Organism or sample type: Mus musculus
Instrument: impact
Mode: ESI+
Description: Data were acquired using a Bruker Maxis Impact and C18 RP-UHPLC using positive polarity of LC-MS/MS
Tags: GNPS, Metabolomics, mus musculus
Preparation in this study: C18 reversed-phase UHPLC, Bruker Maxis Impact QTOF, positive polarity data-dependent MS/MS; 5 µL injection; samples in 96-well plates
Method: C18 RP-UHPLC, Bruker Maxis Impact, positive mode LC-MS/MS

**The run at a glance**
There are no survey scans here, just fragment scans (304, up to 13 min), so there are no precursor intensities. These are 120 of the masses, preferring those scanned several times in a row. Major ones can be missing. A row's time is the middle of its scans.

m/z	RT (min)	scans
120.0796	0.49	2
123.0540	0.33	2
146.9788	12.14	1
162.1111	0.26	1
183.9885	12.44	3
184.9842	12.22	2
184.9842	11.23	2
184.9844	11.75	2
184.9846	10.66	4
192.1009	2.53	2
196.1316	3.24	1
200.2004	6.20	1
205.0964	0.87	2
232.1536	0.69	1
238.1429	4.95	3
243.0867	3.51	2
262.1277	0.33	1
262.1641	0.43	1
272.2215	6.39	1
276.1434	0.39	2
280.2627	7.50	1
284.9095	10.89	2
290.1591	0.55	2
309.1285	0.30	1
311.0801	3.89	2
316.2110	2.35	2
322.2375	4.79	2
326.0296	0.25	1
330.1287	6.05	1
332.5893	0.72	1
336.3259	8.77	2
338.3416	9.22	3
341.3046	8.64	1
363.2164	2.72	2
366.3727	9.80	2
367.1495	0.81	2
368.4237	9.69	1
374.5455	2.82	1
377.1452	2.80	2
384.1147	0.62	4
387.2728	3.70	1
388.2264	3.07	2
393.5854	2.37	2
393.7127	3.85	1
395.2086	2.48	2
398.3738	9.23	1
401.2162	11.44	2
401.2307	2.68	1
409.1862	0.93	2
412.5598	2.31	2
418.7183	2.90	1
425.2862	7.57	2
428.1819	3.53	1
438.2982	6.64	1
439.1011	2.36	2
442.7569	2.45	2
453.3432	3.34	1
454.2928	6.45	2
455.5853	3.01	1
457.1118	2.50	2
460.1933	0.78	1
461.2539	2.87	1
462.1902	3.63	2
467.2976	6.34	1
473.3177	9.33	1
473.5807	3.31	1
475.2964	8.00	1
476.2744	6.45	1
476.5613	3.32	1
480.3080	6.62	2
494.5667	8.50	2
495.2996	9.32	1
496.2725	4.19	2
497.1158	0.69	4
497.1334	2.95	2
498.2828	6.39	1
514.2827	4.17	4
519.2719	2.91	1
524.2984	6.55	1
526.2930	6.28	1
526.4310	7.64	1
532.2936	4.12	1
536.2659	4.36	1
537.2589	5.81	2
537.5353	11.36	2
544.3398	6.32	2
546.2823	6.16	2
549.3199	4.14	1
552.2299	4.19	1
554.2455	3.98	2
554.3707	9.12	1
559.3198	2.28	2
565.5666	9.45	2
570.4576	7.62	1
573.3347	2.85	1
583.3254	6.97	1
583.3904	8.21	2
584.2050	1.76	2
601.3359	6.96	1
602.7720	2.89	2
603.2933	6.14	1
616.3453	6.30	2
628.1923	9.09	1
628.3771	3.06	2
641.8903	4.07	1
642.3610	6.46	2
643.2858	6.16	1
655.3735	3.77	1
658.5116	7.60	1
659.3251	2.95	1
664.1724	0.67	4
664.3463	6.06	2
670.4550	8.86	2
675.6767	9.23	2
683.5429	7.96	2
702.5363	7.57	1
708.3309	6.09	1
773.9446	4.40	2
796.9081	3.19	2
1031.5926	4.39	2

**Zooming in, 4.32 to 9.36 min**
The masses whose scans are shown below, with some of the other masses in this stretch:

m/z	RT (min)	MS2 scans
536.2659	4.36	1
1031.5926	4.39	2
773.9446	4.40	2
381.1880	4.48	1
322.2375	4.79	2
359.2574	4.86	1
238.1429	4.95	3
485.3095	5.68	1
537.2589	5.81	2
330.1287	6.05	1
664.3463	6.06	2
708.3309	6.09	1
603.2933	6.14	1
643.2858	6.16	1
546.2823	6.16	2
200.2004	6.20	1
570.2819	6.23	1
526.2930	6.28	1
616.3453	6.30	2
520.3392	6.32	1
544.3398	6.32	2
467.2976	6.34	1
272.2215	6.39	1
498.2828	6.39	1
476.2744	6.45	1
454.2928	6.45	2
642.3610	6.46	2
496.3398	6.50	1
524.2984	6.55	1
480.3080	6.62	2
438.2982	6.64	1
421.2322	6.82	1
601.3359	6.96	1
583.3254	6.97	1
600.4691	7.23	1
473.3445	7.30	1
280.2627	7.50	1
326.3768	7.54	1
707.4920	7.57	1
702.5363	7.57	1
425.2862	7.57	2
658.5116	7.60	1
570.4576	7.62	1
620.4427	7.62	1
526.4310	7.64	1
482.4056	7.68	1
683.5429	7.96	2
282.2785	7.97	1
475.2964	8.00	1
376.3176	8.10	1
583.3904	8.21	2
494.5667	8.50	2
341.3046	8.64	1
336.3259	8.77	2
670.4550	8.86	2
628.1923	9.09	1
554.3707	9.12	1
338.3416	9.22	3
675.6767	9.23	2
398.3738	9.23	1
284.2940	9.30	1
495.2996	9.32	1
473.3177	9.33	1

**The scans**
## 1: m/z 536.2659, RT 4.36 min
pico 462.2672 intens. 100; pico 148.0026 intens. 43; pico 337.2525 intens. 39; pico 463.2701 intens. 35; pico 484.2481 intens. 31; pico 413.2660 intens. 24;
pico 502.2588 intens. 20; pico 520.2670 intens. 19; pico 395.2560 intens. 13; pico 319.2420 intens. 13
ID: Tentative composition C26H43NNaO7S+.

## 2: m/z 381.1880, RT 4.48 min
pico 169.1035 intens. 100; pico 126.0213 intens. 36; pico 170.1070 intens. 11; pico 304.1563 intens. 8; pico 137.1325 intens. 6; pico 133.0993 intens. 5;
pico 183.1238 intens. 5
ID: Candidate ion formulas, none certain: C16H33N2O4S2+ 0.08.

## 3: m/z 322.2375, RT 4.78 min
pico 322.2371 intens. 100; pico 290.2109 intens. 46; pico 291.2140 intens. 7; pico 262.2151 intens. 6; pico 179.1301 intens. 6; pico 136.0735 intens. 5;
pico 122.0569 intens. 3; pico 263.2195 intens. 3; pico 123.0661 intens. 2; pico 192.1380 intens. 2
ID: Composition C19H32NO3+; not identified further. A better scan would help confirm this.

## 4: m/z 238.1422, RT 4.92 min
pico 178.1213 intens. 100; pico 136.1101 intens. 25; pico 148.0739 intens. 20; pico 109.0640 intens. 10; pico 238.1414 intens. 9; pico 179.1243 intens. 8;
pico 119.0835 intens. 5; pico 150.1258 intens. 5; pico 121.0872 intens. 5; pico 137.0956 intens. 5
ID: C13H20NO3+; most likely C13H19NO3 as [M+H]+. No structure assigned. Estimated probability 0.85.
Peaks: 109.0640: C7H9O+ loss of C6H11NO2; 136.1101: C9H14N+ loss of C4H6O3; 137.0956: C9H13O+ loss of C4H7NO2; 148.0739: C9H10NO+ loss of C4H10O2; 150.1258: C10H16N+ loss of C3H4O3; 178.1213: C11H16NO+ loss of C2H4O2; 238.1414: precursor

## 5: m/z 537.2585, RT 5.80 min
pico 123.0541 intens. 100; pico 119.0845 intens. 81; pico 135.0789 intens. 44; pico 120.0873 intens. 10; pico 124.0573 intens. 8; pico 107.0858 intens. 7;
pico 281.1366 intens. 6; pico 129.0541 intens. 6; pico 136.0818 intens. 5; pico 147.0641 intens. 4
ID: Small ions: 129.0541 C6H9O3+, 119.0845 C9H11+.

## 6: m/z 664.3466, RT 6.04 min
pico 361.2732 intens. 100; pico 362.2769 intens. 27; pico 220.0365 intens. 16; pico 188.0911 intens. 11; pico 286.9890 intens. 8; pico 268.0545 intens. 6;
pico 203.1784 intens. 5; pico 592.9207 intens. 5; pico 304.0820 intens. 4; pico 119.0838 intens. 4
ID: C31H55NO12P+; most likely C31H54NO12P as [M+H]+. No structure assigned. Estimated probability 0.87.
Possible structures for C31H54NO12P [M+H]+ (probability): CCCCCC=CCC=CCC=CCC=CCCCC(=O)OC(CO)COP(=O)(O)OCCNCC1(O)OCC(O)C(O)C1O (in silico): 0.15; CCCCCC=CCC=CCC=CCC=CCCCC(=O)OCC(O)COP(=O)(O)OCCNCC1(O)OCC(O)C(O)C1O (in silico): 0.06; something else: 0.79
Peaks: 188.0911: C8H14NO4+; 203.1784: C15H23+; 268.0545: C8H15NO7P+

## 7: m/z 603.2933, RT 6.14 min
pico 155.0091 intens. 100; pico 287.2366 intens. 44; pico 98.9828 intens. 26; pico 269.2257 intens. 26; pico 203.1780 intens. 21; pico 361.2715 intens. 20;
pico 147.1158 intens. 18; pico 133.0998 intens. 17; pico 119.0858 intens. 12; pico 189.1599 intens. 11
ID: Tentative composition C29H48O11P+. Estimated probability 0.69.
Peaks: 98.9828: H4O4P+; 133.0998: C10H13+; 147.1158: C11H15+; 155.0091: C3H8O5P+; 203.1780: C15H23+; 269.2257: C20H29+; 361.2715: C23H37O3+

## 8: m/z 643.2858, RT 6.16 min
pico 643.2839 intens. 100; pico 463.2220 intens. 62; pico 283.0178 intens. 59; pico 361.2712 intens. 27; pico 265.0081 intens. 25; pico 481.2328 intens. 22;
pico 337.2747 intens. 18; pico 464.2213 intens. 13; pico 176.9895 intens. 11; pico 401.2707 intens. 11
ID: Composition C29H49NaO12P+; not identified further. Estimated probability 0.99. Class: Glycerophospholipids.
Peaks: 361.2712: C23H37O3+; 481.2328: C25H38O7P+; 643.2839: precursor

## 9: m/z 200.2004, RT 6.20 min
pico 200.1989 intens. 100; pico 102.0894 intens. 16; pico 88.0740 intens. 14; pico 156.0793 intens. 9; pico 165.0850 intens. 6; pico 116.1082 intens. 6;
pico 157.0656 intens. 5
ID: Composition C12H26NO+; not identified further. A better scan would help confirm this.

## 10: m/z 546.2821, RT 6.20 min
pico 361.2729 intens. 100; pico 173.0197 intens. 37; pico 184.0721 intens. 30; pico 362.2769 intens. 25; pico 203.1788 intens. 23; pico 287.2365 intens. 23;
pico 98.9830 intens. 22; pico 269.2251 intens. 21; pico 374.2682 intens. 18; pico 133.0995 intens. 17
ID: Tentatively the lipid LPS 20:4 (C26H44NO9P, [M+H]+). Estimated probability 0.58.
Peaks: 98.9830: H4O4P+; 133.0995: C10H13+; 173.0197: C3H10O6P+; 184.0721: C5H15NO4P+; 203.1788: C15H23+; 269.2251: C20H29+; 361.2729: C23H37O3+ loss of C3H8NO6P; 374.2682: C23H36NO3+ loss of C3H9O6P

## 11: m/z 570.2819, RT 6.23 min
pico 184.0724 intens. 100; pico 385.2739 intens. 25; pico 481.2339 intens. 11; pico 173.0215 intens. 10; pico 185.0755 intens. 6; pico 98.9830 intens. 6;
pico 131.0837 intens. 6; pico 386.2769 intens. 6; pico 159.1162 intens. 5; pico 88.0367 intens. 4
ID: Probably LPS 22:6, C28H44NO9P, as [M+H]+. Estimated probability 0.82.
Peaks: 98.9830: H4O4P+; 131.0837: C10H11+; 159.1162: C12H15+; 184.0724: C5H15NO4P+

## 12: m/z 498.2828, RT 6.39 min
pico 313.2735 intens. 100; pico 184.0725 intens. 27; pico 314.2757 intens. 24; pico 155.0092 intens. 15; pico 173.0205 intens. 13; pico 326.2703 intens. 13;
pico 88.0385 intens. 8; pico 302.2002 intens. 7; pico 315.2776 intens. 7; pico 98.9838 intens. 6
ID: Composition C22H45NO9P+; not identified further.

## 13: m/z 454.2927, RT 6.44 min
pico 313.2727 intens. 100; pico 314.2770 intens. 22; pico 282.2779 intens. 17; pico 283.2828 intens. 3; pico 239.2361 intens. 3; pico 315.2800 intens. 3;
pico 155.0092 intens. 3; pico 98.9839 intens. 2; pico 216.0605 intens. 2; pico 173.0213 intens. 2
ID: Level 3: LPE 16:0 | C21H44NO7P | [M+H]+. The spectrum gives chain length, not branching or attachment site.
Peaks: 282.2779: C18H36NO+ loss of C3H9O6P; 313.2727: C19H37O3+ loss of C2H8NO4P

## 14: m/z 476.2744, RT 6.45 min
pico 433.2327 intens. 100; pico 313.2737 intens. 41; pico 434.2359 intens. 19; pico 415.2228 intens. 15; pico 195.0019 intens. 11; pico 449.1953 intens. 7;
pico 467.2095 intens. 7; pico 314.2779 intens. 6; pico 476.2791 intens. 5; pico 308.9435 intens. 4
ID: Appears at about the same time as scan 13, and the two masses fit one molecule, C21H44NO7P, as [M+H]+ there and [M+Na]+ here. That would make the ion C21H44NNaO7P+.

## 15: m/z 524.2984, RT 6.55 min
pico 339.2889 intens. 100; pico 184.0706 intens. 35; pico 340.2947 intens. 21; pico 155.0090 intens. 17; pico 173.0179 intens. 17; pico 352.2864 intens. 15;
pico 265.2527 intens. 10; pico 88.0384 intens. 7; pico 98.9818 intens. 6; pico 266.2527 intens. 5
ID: Tentative composition C24H47NO9P+. A better scan would help confirm this.

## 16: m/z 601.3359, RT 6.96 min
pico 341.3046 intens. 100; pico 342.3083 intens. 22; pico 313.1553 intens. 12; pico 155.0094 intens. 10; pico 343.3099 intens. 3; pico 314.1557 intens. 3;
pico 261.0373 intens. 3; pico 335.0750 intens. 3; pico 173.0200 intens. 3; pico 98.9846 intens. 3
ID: Composition C27H54O12P+; not identified further.

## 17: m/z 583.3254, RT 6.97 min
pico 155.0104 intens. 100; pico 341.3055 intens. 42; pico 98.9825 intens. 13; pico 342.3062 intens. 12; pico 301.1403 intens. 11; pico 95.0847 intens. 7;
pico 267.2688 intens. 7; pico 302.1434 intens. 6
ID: Tentative composition C27H52O11P+. A better scan would help confirm this.

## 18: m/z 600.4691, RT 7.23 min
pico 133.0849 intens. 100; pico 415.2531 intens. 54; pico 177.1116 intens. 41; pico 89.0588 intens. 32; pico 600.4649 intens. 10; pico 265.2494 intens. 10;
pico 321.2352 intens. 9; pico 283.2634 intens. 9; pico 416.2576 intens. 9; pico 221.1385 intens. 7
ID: [M+NH4]+ of C30H62O10; probably Polidocanol, CCCCCCCCCCCCOCCOCCOCCOCCOCCOCCOCCOCCOCCO or a near isomer. Estimated probability 0.72. Class: Organooxygen compounds.
Peaks: 89.0588: C4H9O2+; 133.0849: C6H13O3+; 177.1116: C8H17O4+; 265.2494: C18H33O+; 600.4649: precursor

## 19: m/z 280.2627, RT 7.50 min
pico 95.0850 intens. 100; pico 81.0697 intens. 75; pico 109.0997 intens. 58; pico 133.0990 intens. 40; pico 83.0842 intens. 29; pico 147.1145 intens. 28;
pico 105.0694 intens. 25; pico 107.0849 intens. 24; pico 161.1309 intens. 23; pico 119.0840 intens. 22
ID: Tentatively the lipid FA 18:2 amide (C18H33NO, [M+H]+). Estimated probability 0.65.
Peaks: 81.0697: C6H9+ loss of C12H25NO; 83.0842: C6H11+ loss of C12H23NO; 95.0850: C7H11+ loss of C11H23NO; 105.0694: C8H9+; 107.0849: C8H11+ loss of C10H23NO; 109.0997: C8H13+ loss of C10H21NO; 119.0840: C9H11+

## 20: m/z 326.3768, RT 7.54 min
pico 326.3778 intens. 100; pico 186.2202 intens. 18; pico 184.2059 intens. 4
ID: [M]+ of C22H48N; a weak lead is Didecyl-dimethylammonium, CCCCCCCCCC[N+](C)(C)CCCCCCCCCC or something close to it. Estimated probability 0.60. Class: Organonitrogen compounds. A better scan would help confirm this.
Peaks: 186.2202: C12H28N+ loss of C10H20; 326.3778: precursor

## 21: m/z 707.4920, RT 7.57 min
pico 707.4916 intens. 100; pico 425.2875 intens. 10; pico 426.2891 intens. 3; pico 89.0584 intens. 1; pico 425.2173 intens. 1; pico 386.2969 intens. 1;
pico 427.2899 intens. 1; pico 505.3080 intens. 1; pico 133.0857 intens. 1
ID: Small ions: 133.0857 C6H13O3+, 89.0584 C4H9O2+.

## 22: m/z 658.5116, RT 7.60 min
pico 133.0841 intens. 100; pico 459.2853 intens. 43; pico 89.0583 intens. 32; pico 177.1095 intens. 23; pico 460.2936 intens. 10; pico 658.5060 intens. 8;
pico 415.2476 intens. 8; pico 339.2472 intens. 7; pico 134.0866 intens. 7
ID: Tentative composition C33H72NO11+. Estimated probability 0.75. Class: Organooxygen compounds. A better scan would help confirm this.
Possible structures for C33H68O11 [M+NH4]+ (probability): CCCCCCCCCCCC(C)OCCOCCOCCOCCOCCOCCOCCOCCOCCOCCO: 0.12; C13-Alcohol-10-ethoxylate, CCCCCCCCCCCCCOCCOCCOCCOCCOCCOCCOCCOCCOCCOCCO: 0.07; something else: 0.81
Peaks: 89.0583: C4H9O2+; 133.0841: C6H13O3+; 658.5060: precursor

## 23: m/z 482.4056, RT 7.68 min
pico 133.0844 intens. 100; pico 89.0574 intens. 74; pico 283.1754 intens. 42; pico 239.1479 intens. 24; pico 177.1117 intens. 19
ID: [M+NH4]+ of C25H52O7; a weak lead is CCCCCCCCCCCCCOCCOCCOCCOCCOCCOCCO or something close to it. Estimated probability 0.50. Class: Organooxygen compounds.
Peaks: 239.1479: C10H23O6+

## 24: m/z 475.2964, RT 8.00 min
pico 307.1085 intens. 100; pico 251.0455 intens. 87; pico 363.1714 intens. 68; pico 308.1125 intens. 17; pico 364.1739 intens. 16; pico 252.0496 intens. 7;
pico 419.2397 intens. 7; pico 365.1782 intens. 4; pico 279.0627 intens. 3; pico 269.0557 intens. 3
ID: [M+H]+ of C28H43O4P; best candidate, uncertain: bis(2,4-ditert-butylphenyl) hydrogen phosphate, CC(C)(C)c1ccc(OP(=O)(O)Oc2ccc(C(C)(C)C)cc2C(C)(C)C)c(C(C)(C)C)c1. Estimated probability 0.54. Class: Organic phosphoric acids and derivatives. A better scan would help confirm this.
Possible structures for C28H43O4P [M+H]+ (probability): bis(2,4-ditert-butylphenyl) hydrogen phosphate, CC(C)(C)c1ccc(OP(=O)(O)Oc2ccc(C(C)(C)C)cc2C(C)(C)C)c(C(C)(C)C)c1: 0.54; something else: 0.46
Peaks: 251.0455: C12H12O4P+; 307.1085: C16H20O4P+ loss of C12H24

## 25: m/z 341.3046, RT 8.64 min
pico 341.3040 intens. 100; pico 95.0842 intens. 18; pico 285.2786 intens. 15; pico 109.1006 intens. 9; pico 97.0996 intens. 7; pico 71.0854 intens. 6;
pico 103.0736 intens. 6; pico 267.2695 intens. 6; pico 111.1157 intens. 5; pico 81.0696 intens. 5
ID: Probably MG 18:0, C21H42O4, as [M+H-H2O]+. Estimated probability 0.73.
Peaks: 71.0854: C5H11+; 81.0696: C6H9+; 95.0842: C7H11+; 97.0996: C7H13+; 103.0736: C5H11O2+; 109.1006: C8H13+; 111.1157: C8H15+; 341.3040: precursor

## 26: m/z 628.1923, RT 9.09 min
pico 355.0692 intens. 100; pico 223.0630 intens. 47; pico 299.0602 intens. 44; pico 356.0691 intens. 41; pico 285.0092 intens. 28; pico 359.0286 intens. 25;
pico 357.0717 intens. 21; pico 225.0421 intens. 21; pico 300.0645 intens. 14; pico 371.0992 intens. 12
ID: Likely siloxane background ion. Estimated probability 0.95.

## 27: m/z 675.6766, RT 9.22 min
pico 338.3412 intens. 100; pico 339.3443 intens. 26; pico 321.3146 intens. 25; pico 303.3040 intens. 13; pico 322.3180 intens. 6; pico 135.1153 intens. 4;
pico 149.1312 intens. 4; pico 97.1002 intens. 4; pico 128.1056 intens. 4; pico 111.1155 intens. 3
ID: Composition C44H87N2O2+; not identified further.

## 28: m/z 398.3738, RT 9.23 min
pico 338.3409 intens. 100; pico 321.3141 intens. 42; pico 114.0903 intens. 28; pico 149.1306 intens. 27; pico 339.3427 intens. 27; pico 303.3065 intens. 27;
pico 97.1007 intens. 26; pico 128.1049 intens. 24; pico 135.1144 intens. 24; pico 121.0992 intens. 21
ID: Small ions: 149.1306 C11H17+, 97.1007 C7H13+. Candidate ion formulas, none certain: C23H48N3O2+ 0.16.

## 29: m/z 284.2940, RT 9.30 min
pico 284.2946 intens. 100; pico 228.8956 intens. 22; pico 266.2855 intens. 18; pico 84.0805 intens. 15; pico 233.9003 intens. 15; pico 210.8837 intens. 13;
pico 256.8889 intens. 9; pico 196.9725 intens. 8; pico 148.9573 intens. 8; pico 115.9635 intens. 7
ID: Small ions: 84.0805 C5H10N+.

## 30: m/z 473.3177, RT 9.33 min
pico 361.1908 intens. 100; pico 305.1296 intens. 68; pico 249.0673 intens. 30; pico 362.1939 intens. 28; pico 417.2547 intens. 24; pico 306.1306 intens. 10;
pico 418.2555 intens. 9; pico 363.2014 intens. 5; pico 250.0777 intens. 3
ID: Candidate ion formulas, none certain: C28H45N2O2S+ 0.09.

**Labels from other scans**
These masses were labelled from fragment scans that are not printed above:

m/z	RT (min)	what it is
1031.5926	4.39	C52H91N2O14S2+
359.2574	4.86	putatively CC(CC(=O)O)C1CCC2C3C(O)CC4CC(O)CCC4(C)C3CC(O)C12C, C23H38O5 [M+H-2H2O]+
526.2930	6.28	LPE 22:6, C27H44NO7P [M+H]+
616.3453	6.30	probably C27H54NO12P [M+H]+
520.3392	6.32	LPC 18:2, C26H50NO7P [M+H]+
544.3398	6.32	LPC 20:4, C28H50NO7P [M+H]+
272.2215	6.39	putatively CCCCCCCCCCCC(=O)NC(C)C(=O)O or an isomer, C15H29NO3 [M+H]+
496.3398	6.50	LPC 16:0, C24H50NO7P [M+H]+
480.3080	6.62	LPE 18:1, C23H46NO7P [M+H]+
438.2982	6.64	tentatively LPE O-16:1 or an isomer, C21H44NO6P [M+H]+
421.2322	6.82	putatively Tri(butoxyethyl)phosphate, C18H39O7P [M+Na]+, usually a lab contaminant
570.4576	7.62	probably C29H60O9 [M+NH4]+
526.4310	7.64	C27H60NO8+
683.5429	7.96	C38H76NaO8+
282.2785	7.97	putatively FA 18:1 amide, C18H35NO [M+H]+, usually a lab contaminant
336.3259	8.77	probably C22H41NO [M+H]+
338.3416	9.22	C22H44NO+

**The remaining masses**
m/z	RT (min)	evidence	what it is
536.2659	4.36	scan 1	tentatively C26H43NNaO7S+
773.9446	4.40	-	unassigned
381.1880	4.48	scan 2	unassigned
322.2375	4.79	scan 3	probably C19H32NO3+
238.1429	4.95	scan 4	probably C13H19NO3 [M+H]+
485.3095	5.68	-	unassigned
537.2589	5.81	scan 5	unassigned
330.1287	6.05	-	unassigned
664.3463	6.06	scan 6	probably C31H54NO12P [M+H]+
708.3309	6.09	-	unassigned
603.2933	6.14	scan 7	tentatively C29H48O11P+
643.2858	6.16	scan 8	C29H49NaO12P+
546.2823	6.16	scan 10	tentatively LPS 20:4, C26H44NO9P [M+H]+
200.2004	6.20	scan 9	probably C12H26NO+
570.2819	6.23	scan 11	likely LPS 22:6, C28H44NO9P [M+H]+
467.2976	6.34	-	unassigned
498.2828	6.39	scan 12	probably C22H45NO9P+
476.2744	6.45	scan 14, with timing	probably [M+Na]+ of the molecule that gives 454.2928 (LPE 16:0)
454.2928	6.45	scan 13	LPE 16:0, C21H44NO7P [M+H]+
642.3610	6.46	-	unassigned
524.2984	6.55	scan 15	tentatively C24H47NO9P+
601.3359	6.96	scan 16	probably C27H54O12P+
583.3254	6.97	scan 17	tentatively C27H52O11P+
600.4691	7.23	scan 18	likely Polidocanol or an isomer, C30H62O10 [M+NH4]+, usually a lab contaminant
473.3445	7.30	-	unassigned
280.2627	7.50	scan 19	tentatively FA 18:2 amide, C18H33NO [M+H]+
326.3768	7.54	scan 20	tentatively Didecyl-dimethylammonium or an isomer, C22H48N [M]+, usually a lab contaminant
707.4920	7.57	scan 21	unassigned
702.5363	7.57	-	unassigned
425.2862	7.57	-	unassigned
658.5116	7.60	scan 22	tentatively C33H72NO11+
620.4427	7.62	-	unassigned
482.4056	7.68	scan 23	tentatively CCCCCCCCCCCCCOCCOCCOCCOCCOCCOCCO or an isomer, C25H52O7 [M+NH4]+, usually a lab contaminant
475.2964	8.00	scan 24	tentatively bis(2,4-ditert-butylphenyl) hydrogen phosphate, C28H43O4P [M+H]+, usually a lab contaminant
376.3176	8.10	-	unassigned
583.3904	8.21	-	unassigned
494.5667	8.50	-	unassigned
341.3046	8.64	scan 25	likely MG 18:0, C21H42O4 [M+H-H2O]+
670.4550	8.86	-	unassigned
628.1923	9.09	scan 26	probably a siloxane background ion
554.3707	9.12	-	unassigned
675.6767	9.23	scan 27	probably C44H87N2O2+
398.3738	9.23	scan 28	unassigned
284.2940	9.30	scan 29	unassigned
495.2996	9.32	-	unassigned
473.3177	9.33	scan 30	unassigned

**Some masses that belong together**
- At 6.45 min, 2 masses probably come from one molecule, LPE 16:0 (C21H44NO7P): 454.2928 [M+H]+ and 476.2744 [M+Na]+.